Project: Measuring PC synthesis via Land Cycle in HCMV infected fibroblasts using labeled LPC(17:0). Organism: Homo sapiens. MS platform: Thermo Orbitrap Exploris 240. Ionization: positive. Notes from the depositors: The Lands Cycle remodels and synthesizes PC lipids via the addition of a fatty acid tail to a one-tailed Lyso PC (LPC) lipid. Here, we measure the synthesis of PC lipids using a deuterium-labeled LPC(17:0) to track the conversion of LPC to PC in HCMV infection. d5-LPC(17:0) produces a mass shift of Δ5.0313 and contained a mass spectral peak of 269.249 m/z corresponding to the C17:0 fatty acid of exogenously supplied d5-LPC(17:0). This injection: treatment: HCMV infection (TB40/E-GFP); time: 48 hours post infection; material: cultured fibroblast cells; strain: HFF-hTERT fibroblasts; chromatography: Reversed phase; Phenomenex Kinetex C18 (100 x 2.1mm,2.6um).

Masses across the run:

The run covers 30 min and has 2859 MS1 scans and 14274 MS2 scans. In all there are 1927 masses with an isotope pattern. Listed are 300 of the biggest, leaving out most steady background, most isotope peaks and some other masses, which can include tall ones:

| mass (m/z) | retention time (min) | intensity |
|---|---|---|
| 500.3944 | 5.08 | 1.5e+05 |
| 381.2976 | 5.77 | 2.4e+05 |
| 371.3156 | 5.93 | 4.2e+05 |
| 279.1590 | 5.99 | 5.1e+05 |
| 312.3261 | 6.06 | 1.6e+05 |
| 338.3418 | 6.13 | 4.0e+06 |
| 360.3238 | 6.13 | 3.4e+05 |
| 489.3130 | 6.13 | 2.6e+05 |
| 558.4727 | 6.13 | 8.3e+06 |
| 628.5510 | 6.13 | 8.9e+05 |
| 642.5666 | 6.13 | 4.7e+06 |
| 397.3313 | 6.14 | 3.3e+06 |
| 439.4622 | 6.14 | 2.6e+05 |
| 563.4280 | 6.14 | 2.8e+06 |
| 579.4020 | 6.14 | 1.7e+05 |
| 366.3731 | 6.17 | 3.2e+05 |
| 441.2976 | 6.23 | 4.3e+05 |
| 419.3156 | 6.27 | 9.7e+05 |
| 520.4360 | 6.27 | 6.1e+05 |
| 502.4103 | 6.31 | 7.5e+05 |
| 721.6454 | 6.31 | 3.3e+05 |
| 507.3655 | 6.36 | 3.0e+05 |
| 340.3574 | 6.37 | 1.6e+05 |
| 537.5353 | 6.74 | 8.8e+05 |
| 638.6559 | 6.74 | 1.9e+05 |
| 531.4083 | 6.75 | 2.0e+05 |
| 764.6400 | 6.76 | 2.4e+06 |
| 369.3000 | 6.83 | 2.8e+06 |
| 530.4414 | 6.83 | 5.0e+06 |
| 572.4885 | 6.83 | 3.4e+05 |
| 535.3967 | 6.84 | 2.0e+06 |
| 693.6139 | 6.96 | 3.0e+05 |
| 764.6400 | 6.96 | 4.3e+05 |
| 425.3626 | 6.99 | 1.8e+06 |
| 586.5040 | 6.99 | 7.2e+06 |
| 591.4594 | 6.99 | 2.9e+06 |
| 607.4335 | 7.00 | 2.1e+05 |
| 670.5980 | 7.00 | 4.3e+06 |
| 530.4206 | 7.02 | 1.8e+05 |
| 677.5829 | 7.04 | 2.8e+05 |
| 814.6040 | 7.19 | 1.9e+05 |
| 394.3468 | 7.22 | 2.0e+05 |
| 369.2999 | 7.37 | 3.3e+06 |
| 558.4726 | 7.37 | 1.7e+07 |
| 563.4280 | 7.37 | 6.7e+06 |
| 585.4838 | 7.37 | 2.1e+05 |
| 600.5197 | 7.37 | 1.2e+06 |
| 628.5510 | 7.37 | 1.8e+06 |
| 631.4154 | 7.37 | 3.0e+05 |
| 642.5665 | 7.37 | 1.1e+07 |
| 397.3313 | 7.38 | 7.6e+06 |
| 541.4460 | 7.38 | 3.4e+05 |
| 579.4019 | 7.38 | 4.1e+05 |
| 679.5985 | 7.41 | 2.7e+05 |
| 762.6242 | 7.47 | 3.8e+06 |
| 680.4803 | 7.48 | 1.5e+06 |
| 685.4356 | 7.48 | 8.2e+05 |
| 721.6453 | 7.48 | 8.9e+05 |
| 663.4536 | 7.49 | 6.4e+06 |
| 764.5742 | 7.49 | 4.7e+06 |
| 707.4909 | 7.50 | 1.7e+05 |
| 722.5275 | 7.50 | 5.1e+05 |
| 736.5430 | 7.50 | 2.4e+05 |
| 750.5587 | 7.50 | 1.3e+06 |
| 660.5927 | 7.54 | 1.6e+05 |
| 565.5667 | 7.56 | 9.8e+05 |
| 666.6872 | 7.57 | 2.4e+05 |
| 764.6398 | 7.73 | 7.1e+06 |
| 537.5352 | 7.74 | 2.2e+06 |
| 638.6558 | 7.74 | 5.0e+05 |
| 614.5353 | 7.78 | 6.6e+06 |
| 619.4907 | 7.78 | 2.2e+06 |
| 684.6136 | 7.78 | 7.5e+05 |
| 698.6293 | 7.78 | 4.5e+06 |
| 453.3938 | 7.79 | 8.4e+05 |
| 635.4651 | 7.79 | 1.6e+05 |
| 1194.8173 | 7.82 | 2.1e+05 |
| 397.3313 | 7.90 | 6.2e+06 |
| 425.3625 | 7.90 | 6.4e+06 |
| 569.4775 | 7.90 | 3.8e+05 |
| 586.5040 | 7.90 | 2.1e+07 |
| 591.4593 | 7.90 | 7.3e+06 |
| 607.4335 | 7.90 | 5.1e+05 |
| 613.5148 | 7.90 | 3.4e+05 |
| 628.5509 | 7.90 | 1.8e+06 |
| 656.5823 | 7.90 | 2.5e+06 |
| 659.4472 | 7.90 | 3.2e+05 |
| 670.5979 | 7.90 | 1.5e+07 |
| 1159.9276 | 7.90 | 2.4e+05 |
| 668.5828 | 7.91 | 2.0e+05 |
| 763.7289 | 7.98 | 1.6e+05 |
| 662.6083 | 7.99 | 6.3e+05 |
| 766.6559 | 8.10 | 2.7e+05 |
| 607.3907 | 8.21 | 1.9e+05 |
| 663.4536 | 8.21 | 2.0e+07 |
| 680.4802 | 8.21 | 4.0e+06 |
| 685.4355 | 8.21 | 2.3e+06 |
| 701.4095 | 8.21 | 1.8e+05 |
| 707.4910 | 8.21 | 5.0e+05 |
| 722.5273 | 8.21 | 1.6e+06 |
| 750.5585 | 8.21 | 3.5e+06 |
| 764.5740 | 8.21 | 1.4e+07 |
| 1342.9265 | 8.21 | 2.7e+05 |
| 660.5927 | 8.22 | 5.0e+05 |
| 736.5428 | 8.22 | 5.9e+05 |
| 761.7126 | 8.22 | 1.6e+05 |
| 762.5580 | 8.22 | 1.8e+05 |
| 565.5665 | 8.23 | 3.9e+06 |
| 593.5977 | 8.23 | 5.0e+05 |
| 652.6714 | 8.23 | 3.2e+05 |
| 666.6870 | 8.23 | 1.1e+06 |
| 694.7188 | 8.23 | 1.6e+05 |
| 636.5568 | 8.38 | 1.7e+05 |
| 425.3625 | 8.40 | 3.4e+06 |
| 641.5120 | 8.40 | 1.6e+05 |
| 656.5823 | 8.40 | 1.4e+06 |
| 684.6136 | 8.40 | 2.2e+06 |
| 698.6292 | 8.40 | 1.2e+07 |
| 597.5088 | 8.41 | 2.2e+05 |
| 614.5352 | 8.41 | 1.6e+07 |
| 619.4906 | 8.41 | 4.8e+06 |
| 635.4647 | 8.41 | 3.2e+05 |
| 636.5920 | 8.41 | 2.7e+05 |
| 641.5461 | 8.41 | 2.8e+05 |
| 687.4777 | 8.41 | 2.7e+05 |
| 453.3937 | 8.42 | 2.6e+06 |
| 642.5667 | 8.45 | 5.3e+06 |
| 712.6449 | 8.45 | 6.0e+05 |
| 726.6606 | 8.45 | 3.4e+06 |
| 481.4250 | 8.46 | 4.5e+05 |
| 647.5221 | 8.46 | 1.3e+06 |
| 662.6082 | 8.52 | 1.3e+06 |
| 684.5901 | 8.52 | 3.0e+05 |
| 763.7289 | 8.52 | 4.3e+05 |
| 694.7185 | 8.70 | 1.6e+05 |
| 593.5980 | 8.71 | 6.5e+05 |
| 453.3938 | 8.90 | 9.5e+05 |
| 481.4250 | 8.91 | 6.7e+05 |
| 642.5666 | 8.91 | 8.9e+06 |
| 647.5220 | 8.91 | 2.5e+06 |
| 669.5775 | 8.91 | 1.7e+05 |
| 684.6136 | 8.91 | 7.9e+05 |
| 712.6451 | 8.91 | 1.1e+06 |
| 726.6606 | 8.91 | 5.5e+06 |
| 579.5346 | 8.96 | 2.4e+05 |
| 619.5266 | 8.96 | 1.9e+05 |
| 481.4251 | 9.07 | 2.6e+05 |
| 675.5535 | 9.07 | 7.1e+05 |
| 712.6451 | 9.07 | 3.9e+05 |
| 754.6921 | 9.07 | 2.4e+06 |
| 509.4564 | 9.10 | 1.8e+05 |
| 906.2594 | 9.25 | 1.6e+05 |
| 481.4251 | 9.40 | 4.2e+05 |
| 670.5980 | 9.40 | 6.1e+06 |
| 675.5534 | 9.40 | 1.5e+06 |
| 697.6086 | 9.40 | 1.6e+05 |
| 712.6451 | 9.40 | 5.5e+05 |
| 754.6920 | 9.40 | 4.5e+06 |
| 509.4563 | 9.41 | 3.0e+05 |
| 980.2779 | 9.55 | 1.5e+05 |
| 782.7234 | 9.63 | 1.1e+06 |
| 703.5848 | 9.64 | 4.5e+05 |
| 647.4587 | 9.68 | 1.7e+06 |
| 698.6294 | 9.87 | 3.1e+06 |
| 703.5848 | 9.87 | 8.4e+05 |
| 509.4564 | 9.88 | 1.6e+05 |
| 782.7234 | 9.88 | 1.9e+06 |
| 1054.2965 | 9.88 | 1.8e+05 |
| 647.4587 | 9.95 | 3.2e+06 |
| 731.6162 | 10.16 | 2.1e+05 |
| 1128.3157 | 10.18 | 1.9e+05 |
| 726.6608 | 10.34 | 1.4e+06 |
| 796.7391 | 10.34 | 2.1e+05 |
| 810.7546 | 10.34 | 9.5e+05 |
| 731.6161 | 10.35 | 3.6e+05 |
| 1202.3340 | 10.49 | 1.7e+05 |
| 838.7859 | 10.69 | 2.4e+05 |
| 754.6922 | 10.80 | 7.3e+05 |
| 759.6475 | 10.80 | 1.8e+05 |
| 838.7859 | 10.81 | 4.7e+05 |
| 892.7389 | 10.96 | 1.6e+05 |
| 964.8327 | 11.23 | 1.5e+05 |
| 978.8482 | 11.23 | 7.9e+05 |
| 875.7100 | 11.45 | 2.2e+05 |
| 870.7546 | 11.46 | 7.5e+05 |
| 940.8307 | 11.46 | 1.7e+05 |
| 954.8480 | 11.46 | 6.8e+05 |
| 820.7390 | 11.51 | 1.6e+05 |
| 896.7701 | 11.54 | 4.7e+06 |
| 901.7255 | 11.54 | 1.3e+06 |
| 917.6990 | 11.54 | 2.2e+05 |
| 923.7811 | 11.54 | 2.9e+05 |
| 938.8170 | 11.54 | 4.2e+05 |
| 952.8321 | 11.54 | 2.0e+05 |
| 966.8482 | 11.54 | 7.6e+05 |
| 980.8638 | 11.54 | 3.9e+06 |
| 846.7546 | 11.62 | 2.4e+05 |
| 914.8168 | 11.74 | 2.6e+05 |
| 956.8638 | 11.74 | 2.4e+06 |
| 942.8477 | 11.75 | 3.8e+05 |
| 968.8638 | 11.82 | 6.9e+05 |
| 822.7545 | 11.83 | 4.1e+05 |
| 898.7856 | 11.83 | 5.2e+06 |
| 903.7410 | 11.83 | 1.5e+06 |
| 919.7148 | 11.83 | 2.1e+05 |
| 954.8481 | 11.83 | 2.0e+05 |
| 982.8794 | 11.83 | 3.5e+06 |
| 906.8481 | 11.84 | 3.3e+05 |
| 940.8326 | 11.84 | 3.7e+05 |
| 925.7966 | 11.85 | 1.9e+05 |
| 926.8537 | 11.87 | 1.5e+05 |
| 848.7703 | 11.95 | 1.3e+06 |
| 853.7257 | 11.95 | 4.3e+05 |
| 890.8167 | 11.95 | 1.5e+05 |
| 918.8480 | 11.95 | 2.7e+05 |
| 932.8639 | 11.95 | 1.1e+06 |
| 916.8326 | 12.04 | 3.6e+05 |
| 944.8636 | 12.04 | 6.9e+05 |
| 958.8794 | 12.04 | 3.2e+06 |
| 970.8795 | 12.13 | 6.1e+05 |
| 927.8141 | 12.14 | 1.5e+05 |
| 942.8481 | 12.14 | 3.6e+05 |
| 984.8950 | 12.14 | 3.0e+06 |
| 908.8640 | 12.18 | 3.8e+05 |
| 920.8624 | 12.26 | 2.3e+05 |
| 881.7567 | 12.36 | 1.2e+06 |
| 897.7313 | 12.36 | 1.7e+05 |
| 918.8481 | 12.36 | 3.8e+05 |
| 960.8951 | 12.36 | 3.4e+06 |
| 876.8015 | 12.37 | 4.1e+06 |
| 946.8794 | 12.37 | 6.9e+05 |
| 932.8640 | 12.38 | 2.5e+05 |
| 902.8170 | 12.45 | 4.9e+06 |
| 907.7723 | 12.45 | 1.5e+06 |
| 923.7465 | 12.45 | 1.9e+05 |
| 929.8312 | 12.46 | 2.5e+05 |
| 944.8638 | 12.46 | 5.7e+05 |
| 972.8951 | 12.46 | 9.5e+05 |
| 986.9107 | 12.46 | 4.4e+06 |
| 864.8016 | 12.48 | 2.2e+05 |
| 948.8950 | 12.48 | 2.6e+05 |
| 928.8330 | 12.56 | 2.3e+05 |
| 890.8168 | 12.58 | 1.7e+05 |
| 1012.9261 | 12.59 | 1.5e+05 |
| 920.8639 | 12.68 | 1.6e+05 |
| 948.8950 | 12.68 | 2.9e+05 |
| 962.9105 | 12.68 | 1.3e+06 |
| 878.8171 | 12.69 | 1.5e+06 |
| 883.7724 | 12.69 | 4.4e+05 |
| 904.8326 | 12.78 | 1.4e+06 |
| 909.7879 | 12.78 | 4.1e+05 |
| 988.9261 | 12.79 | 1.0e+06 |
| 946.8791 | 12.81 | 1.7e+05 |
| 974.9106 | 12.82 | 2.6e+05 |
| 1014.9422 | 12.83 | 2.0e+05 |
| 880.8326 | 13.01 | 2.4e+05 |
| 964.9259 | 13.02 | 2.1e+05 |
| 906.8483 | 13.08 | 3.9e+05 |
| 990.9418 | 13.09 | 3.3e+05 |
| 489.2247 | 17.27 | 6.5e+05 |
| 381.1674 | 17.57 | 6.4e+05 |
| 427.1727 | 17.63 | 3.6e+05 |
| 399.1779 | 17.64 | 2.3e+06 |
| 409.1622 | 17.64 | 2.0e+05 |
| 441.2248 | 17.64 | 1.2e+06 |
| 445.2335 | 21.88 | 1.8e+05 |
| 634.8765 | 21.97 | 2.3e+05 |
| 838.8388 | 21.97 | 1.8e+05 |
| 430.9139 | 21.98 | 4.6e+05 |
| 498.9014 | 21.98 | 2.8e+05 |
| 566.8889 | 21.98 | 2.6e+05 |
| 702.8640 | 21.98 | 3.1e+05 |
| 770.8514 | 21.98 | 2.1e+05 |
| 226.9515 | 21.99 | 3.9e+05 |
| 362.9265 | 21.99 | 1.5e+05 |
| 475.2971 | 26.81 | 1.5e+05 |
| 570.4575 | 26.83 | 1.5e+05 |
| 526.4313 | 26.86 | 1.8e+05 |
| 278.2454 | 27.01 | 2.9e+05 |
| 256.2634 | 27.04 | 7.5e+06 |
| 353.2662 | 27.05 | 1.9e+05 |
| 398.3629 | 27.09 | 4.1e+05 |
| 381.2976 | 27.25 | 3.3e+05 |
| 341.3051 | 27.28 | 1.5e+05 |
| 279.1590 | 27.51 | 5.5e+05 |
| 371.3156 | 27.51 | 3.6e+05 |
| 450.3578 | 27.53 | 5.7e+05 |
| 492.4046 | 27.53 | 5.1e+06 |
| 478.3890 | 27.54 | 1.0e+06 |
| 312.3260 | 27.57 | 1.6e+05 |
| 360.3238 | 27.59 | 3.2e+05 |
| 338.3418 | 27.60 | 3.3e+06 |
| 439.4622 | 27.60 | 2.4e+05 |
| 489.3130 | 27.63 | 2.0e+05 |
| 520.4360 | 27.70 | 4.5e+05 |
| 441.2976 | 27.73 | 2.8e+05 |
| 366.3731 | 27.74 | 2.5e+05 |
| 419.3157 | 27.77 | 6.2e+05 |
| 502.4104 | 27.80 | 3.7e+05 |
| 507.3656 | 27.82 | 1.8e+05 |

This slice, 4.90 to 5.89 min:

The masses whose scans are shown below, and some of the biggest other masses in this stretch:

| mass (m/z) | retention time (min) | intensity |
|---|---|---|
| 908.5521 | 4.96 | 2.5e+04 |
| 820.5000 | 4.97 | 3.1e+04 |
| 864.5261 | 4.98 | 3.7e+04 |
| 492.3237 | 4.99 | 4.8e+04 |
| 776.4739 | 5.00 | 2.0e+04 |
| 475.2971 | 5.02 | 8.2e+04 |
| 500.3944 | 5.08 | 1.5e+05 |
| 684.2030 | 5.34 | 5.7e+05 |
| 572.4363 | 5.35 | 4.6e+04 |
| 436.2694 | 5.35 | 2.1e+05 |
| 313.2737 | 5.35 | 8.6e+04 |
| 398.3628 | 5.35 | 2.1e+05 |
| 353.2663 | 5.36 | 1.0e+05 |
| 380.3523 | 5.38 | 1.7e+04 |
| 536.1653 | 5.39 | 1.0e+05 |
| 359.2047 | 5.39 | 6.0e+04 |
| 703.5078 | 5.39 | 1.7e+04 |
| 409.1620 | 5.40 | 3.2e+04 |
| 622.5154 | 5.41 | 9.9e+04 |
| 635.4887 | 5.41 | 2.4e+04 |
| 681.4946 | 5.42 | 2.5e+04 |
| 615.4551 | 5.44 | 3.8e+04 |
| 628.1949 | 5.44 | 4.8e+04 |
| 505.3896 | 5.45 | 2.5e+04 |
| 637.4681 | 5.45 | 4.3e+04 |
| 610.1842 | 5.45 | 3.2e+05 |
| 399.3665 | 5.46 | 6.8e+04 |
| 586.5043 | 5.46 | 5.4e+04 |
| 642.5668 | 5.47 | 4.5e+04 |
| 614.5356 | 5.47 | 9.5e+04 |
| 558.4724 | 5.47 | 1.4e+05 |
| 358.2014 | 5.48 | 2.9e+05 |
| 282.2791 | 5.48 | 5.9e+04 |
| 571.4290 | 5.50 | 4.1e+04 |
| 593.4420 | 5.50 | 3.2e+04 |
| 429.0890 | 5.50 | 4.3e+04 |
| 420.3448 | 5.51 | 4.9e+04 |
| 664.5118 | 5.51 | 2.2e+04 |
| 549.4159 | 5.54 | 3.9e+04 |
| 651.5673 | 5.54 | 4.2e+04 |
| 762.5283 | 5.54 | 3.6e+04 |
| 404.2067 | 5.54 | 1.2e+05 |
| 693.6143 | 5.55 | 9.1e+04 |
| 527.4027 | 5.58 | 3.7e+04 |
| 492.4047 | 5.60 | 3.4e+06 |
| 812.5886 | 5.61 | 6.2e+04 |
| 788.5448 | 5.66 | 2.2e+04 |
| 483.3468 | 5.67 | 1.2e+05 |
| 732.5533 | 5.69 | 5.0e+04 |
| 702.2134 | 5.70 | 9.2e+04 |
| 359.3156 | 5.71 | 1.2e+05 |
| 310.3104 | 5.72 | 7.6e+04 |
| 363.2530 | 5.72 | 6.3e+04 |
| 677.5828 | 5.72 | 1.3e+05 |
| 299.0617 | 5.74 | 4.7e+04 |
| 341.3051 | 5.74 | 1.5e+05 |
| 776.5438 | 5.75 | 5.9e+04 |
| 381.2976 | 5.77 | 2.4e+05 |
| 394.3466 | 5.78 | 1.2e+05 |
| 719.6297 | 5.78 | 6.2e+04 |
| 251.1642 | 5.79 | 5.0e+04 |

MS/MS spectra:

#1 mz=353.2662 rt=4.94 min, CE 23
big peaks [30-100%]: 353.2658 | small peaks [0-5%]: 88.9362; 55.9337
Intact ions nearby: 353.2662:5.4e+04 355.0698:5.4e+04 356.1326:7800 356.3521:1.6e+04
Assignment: Tentative composition C19H38NaO4+. This ion alone may not settle the call.

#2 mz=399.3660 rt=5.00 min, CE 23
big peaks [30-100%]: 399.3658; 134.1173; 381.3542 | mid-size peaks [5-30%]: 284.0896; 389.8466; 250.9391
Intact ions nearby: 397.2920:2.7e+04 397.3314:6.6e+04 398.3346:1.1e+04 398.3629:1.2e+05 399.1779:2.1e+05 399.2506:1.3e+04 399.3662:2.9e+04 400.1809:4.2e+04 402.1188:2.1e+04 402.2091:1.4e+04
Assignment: The ion is C24H48NO3+. What was isolated is the M+1 isotope of that ion. The spectrum may be mixed.

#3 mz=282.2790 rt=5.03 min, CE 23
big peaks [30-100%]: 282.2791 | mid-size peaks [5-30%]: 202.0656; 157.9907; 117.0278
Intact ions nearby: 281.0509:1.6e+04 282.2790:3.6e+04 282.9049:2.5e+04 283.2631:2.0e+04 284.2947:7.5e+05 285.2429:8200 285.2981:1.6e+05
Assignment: The ion is C18H36NO+. This scan alone may not settle the call.

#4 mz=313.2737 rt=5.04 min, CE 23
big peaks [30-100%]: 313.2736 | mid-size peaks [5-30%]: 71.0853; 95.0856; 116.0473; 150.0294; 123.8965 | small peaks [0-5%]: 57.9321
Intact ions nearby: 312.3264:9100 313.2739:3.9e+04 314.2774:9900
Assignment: Tentative composition C19H37O3+. Possibly formed in the source. (p = 0.78).
Peak formulas, by exact mass: 71.0853 = C5H11+; 95.0856 = C7H11+; 313.2736 = C19H37O3+ precursor

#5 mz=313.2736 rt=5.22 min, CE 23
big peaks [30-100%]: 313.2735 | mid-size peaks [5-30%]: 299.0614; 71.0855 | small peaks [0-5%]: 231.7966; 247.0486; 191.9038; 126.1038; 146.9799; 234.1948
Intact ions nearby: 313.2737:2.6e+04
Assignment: The ion is C19H37O3+. This scan alone may not settle the call.

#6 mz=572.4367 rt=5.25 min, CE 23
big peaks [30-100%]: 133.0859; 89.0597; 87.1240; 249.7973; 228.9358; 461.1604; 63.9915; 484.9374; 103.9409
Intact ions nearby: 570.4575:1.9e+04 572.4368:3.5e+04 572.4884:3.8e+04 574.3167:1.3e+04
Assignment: Tentative composition C28H62NO10+. Some main peaks are unassigned, so the spectrum may be mixed. The spectrum may be mixed.

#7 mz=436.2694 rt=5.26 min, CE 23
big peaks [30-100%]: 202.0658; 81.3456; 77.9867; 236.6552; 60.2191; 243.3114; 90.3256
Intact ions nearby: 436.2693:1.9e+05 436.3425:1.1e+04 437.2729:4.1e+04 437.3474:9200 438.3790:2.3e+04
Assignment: Tentative composition C24H38NO6+. This scan alone may not settle the call. Some main peaks are unassigned, so the spectrum may be mixed.

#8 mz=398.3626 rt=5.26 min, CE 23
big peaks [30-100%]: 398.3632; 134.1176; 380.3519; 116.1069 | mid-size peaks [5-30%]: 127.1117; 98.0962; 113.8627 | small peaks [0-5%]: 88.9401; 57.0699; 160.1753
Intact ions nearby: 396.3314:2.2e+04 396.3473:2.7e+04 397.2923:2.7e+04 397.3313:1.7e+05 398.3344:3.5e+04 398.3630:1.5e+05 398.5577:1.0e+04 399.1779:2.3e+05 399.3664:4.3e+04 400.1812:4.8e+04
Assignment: A weak lead: FA 18:1 amide of diisopropanolamine, C24H47NO3, [M+H]+. (p = 0.62).
Peak formulas, by exact mass: 57.0699 = C4H9+; 98.0962 = C6H12N+; 116.1069 = C6H14NO+; 127.1117 = C8H15O+; 134.1176 = C6H16NO2+; 380.3519 = C24H46NO2+ loss of H2O; 398.3632 = C24H48NO3+ precursor

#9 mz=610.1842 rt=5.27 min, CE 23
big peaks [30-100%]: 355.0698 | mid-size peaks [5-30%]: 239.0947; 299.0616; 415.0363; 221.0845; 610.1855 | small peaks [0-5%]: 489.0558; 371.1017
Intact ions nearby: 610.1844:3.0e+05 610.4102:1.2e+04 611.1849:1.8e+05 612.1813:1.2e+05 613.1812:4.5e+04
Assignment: Likely siloxane background ion. (p = 0.95)

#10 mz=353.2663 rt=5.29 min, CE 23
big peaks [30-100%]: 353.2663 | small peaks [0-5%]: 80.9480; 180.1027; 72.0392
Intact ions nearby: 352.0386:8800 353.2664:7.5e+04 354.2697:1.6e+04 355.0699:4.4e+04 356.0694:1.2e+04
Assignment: Likely siloxane background ion. This scan alone may not settle the call. (p = 0.93)

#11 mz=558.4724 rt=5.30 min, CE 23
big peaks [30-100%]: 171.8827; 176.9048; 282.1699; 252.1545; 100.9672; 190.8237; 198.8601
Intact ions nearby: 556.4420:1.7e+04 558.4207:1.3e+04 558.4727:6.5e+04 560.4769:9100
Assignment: The ion is C32H64NO6+. This scan alone may not settle the call. Some main peaks are unassigned, so the spectrum may be mixed.

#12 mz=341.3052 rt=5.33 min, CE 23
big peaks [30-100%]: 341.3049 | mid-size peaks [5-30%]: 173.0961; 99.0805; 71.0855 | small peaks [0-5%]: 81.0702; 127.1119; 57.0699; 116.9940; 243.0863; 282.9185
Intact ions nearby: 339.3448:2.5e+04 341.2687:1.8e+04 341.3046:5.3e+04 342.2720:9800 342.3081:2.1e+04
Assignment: The ion is C21H41O3+. (p = 0.94).
Peak formulas, by exact mass: 57.0699 = C4H9+; 71.0855 = C5H11+; 81.0702 = C6H9+; 99.0805 = C6H11O+; 127.1119 = C8H15O+; 341.3049 = C21H41O3+ precursor

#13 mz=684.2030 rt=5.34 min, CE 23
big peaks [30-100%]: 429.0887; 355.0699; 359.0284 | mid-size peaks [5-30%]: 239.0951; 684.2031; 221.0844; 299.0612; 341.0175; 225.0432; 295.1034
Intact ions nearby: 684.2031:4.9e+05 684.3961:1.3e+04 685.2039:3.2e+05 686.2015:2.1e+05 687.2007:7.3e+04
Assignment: Likely siloxane background ion. (p = 0.95)

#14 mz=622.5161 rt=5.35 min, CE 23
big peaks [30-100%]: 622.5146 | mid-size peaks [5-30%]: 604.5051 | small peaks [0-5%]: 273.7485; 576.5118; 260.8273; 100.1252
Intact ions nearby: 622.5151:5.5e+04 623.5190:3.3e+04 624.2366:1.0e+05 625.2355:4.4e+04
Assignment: Likely inorganic or metal-containing ion. (p = 0.65)

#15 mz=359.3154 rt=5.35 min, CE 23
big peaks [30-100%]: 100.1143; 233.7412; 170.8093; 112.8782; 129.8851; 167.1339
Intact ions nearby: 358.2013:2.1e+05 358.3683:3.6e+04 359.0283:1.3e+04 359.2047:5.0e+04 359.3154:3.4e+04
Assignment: The ion is C21H43O4+. This ion alone may not settle the call. Some main peaks are unassigned, so the spectrum may be mixed. The spectrum may be mixed.

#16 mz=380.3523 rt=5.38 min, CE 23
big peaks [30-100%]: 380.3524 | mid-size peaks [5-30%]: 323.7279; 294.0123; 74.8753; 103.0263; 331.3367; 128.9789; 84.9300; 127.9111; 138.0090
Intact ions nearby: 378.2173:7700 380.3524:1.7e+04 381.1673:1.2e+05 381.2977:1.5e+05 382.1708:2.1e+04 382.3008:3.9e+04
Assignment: Tentative composition C24H46NO2+. This ion alone may not settle the call.

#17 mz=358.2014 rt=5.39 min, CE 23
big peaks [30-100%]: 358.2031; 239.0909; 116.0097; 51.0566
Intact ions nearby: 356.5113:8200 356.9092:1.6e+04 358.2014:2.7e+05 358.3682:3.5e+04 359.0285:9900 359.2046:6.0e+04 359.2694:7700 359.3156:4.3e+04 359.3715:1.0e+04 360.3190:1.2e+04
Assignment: Tentative composition C21H28NO4+. This scan alone may not settle the call.

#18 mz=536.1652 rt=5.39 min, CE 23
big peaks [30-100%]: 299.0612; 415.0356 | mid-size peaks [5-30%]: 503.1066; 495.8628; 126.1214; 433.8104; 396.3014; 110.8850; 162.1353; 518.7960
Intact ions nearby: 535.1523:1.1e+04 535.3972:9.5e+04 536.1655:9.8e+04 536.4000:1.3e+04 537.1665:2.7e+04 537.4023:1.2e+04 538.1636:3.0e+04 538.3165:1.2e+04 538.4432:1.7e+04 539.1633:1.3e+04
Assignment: Likely siloxane background ion. This scan alone may not settle the call. (p = 0.93)

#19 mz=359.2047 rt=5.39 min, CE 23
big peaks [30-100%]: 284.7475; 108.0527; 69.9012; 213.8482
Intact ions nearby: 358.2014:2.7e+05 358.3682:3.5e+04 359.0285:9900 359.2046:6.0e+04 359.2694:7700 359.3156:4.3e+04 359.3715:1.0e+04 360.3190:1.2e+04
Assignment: Tentative composition C21H28NO4+. What was isolated is the M+1 isotope of that ion. The spectrum may be mixed.

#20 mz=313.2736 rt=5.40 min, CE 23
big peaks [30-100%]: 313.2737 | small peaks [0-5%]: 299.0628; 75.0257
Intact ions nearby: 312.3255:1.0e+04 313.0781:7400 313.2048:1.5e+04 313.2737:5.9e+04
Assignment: The ion is C19H37O3+. This scan alone may not settle the call.

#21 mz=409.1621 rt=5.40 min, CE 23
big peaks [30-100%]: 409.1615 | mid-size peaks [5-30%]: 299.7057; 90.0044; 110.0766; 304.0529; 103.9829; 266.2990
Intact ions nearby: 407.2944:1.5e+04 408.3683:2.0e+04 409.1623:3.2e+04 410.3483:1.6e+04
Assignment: Tentative composition C22H26NaO6+. This ion alone may not settle the call.

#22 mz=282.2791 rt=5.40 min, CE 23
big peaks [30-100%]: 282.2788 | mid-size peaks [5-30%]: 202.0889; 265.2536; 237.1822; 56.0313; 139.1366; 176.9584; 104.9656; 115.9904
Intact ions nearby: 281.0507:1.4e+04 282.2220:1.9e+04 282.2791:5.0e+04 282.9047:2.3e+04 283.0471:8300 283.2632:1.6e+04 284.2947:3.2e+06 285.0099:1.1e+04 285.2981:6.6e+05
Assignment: The ion is C18H36NO+. This scan alone may not settle the call.

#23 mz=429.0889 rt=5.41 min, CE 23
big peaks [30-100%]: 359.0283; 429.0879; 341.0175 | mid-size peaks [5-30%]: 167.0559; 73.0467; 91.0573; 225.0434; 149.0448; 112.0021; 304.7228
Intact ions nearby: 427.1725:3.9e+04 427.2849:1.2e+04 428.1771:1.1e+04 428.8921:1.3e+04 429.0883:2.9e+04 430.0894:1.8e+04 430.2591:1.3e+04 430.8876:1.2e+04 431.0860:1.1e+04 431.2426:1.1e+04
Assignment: Likely siloxane background ion. (p = 0.95)

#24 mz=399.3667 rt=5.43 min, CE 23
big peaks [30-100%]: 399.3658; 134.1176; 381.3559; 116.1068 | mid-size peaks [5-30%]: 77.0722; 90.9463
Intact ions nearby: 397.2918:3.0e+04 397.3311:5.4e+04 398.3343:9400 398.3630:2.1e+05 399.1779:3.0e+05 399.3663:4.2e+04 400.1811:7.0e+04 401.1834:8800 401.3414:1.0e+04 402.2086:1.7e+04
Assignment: A weak lead: FA 18:1 amide of diisopropanolamine, C24H47NO3, [M+H]+. What was isolated is the M+1 isotope of that ion. (p = 0.53) The spectrum may be mixed.

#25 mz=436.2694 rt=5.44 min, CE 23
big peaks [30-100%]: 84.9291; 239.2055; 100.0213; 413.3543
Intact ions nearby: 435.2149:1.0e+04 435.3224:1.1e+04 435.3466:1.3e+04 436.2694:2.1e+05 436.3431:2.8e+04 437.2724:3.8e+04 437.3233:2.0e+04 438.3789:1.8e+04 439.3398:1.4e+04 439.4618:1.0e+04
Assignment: Tentative composition C24H38NO6+. This scan alone may not settle the call. Some main peaks are unassigned, so the spectrum may be mixed.

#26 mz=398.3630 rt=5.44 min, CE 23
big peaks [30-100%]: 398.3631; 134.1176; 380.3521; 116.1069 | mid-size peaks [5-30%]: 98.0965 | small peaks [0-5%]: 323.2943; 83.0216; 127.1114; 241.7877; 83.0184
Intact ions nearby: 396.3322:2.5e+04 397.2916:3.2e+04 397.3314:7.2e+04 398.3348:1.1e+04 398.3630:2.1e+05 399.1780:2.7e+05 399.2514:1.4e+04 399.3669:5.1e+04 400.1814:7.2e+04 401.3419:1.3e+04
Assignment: A weak lead: FA 18:1 amide of diisopropanolamine, C24H47NO3, [M+H]+. (p = 0.62).
Peak formulas, by exact mass: 98.0965 = C6H12N+; 116.1069 = C6H14NO+; 127.1114 = C8H15O+; 134.1176 = C6H16NO2+; 323.2943 = C21H39O2+ loss of C3H9NO; 380.3521 = C24H46NO2+ loss of H2O; 398.3631 = C24H48NO3+ precursor

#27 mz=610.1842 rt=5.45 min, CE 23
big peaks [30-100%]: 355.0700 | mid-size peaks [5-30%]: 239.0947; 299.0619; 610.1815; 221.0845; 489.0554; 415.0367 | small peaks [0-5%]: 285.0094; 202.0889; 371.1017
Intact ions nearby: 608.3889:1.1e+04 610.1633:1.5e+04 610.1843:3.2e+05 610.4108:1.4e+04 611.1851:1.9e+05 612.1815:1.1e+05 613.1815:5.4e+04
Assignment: Likely siloxane background ion. (p = 0.95)

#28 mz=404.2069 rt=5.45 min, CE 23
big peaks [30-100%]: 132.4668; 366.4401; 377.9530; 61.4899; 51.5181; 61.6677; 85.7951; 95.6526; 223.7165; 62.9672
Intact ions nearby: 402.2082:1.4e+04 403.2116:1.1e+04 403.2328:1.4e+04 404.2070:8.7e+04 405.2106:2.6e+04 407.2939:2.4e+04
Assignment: Tentative composition C22H30NO6+. This scan alone may not settle the call. Some main peaks are unassigned, so the spectrum may be mixed.

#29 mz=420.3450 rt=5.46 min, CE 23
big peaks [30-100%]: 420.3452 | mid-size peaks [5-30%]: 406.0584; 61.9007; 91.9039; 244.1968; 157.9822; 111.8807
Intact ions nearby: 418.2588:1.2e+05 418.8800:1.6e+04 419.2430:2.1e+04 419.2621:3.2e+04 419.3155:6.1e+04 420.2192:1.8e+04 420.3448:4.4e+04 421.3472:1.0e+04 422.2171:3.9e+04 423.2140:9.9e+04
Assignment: The ion is C24H47NNaO3+. This ion alone may not settle the call.

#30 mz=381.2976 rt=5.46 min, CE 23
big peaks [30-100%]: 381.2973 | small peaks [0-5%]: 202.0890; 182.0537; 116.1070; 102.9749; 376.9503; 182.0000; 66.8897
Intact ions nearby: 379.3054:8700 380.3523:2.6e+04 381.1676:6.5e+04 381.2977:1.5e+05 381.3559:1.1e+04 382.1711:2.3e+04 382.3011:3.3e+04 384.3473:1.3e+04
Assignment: Tentative composition C21H42NaO4+. This ion alone may not settle the call.

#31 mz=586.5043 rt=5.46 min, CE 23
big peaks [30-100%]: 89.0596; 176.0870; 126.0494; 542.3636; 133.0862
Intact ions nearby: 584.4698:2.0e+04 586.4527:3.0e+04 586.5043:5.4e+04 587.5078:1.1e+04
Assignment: The ion is C34H68NO6+. This scan alone may not settle the call. Some main peaks are unassigned, so the spectrum may be mixed.

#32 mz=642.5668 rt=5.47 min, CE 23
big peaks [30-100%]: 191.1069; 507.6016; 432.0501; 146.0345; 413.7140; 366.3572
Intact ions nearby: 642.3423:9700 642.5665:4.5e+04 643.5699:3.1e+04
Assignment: Tentative composition C38H76NO6+. This scan alone may not settle the call. Some main peaks are unassigned, so the spectrum may be mixed.

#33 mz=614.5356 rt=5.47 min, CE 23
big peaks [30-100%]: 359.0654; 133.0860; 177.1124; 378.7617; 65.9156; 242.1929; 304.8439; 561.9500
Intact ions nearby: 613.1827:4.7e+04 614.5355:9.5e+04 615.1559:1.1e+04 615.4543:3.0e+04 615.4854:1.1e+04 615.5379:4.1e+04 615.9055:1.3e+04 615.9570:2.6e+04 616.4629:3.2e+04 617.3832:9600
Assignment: The ion is C36H72NO6+. This scan alone may not settle the call. Some main peaks are unassigned, so the spectrum may be mixed.

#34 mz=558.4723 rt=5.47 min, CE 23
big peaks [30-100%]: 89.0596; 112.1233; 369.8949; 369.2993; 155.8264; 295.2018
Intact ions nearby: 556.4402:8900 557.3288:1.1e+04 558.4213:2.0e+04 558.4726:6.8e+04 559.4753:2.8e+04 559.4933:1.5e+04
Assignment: The ion is C32H64NO6+. This scan alone may not settle the call.

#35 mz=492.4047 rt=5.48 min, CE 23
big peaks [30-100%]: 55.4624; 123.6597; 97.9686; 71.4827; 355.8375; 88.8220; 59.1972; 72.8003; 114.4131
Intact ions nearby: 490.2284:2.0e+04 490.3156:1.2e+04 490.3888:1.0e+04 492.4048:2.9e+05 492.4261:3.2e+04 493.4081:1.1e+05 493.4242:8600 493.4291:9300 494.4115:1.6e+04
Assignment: Tentative composition C30H54NO4+. This scan alone may not settle the call. Some main peaks are unassigned, so the spectrum may be mixed.

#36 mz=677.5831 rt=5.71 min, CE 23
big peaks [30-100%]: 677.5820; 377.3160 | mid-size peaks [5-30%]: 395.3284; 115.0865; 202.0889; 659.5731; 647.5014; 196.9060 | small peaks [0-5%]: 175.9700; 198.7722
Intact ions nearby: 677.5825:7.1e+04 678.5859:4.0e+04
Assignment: Tentative composition C41H77N2O5+. This scan alone may not settle the call.

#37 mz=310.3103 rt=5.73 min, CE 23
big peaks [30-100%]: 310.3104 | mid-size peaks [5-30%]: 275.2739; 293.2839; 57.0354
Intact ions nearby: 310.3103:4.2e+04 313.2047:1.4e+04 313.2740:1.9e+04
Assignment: The ion is C20H40NO+. (p = 0.97).
Peak formulas, by exact mass: 275.2739 = C20H35+ loss of H2O + NH3; 293.2839 = C20H37O+ loss of NH3; 310.3104 = C20H40NO+ precursor

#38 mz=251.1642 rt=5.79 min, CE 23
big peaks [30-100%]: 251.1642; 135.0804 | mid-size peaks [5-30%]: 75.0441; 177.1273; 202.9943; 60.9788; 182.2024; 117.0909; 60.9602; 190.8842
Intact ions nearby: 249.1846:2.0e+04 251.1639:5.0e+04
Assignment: Tentative formulas, best first: C15H23O3+, score 0.34.

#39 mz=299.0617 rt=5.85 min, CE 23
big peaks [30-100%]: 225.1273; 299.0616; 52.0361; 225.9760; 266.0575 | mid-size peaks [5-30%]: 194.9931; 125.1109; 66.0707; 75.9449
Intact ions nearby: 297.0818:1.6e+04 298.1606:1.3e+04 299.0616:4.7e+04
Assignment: Tentative composition C9H15O11+. Possibly formed in the source.

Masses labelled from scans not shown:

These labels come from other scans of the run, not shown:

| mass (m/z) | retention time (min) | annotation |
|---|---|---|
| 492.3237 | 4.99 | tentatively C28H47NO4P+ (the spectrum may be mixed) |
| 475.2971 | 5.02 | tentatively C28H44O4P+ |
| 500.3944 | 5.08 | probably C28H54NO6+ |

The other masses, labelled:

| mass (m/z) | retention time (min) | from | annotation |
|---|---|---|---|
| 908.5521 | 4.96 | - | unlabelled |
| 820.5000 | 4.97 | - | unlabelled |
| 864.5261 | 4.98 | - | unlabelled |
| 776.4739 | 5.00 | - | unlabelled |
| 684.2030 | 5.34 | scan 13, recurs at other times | probably a siloxane background ion (perhaps background, or a peak's tail) |
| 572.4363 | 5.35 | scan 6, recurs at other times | tentatively C28H62NO10+ (the spectrum may be mixed) (perhaps background, or a peak's tail) |
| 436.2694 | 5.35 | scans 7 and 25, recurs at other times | tentatively C24H38NO6+ (the spectrum may be mixed) (perhaps background, or a peak's tail) |
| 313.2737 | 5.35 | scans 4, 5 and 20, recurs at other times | tentatively C19H37O3+ (perhaps background, or a peak's tail) |
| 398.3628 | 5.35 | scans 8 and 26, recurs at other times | tentatively FA 18:1 amide of diisopropanolamine, C24H47NO3 [M+H]+, usually a lab contaminant (perhaps background, or a peak's tail) |
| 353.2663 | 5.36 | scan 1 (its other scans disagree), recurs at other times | tentatively C19H38NaO4+ (perhaps background, or a peak's tail) |
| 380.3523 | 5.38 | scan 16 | tentatively C24H46NO2+ |
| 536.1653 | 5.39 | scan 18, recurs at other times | probably a siloxane background ion (perhaps background, or a peak's tail) |
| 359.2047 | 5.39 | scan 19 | perhaps an isotope peak of C21H28NO4+ |
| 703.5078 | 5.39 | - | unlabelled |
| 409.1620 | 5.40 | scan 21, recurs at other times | tentatively C22H26NaO6+ (perhaps background, or a peak's tail) |
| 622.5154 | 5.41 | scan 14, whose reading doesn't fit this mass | unlabelled |
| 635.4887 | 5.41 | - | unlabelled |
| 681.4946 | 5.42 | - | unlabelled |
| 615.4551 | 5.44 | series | likely an ethoxylated polymer, in a series with steps of C2H4O |
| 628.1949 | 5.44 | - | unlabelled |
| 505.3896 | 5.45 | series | likely an ethoxylated polymer, in a series with steps of C2H4O |
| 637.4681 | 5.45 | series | likely an ethoxylated polymer, in a series with steps of C2H4O |
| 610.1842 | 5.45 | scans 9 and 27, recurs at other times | probably a siloxane background ion (perhaps background, or a peak's tail) |
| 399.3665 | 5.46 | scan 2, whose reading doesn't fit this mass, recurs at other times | unlabelled (perhaps background, or a peak's tail) |
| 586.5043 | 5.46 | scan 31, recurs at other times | probably C34H68NO6+ (the spectrum may be mixed) (perhaps background, or a peak's tail) |
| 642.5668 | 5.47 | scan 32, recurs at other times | tentatively C38H76NO6+ (the spectrum may be mixed) (perhaps background, or a peak's tail) |
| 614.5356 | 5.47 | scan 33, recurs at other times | probably C36H72NO6+ (the spectrum may be mixed) (perhaps background, or a peak's tail) |
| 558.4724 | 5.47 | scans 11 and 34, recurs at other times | probably C32H64NO6+ (the spectrum may be mixed) (perhaps background, or a peak's tail) |
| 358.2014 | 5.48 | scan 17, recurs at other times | tentatively C21H28NO4+ (perhaps background, or a peak's tail) |
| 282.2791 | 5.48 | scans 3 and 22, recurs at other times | probably C18H36NO+ (perhaps background, or a peak's tail) |
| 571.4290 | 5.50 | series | likely an ethoxylated polymer, in a series with steps of C2H4O |
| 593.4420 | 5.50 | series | likely an ethoxylated polymer, in a series with steps of C2H4O |
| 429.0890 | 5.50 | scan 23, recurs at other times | probably a siloxane background ion (perhaps background, or a peak's tail) |
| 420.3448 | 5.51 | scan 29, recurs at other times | probably C24H47NNaO3+ (perhaps background, or a peak's tail) |
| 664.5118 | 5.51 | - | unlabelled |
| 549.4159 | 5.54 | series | likely an ethoxylated polymer, in a series with steps of C2H4O |
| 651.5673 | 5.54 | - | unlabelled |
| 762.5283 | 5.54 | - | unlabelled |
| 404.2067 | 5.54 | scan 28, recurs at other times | tentatively C22H30NO6+ (the spectrum may be mixed) (perhaps background, or a peak's tail) |
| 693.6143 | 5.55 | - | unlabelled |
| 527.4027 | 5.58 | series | likely an ethoxylated polymer, in a series with steps of C2H4O |
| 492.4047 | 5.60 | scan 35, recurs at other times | tentatively C30H54NO4+ (the spectrum may be mixed) (perhaps background, or a peak's tail) |
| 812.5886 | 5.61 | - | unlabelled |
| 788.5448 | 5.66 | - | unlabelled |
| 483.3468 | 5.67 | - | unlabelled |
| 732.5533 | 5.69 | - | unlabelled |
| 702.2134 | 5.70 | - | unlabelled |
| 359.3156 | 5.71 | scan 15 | probably C21H43O4+ (the spectrum may be mixed) |
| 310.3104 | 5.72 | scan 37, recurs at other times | C20H40NO+ (perhaps background, or a peak's tail) |
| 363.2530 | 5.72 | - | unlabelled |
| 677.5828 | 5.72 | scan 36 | tentatively C41H77N2O5+ |
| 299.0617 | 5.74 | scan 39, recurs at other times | tentatively C9H15O11+ (perhaps background, or a peak's tail) |
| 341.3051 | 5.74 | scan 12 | C21H41O3+ |
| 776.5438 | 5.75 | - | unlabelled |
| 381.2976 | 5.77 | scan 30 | tentatively C21H42NaO4+ |
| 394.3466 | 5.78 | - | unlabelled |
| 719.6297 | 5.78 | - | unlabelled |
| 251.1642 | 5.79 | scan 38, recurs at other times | unlabelled (perhaps background, or a peak's tail) |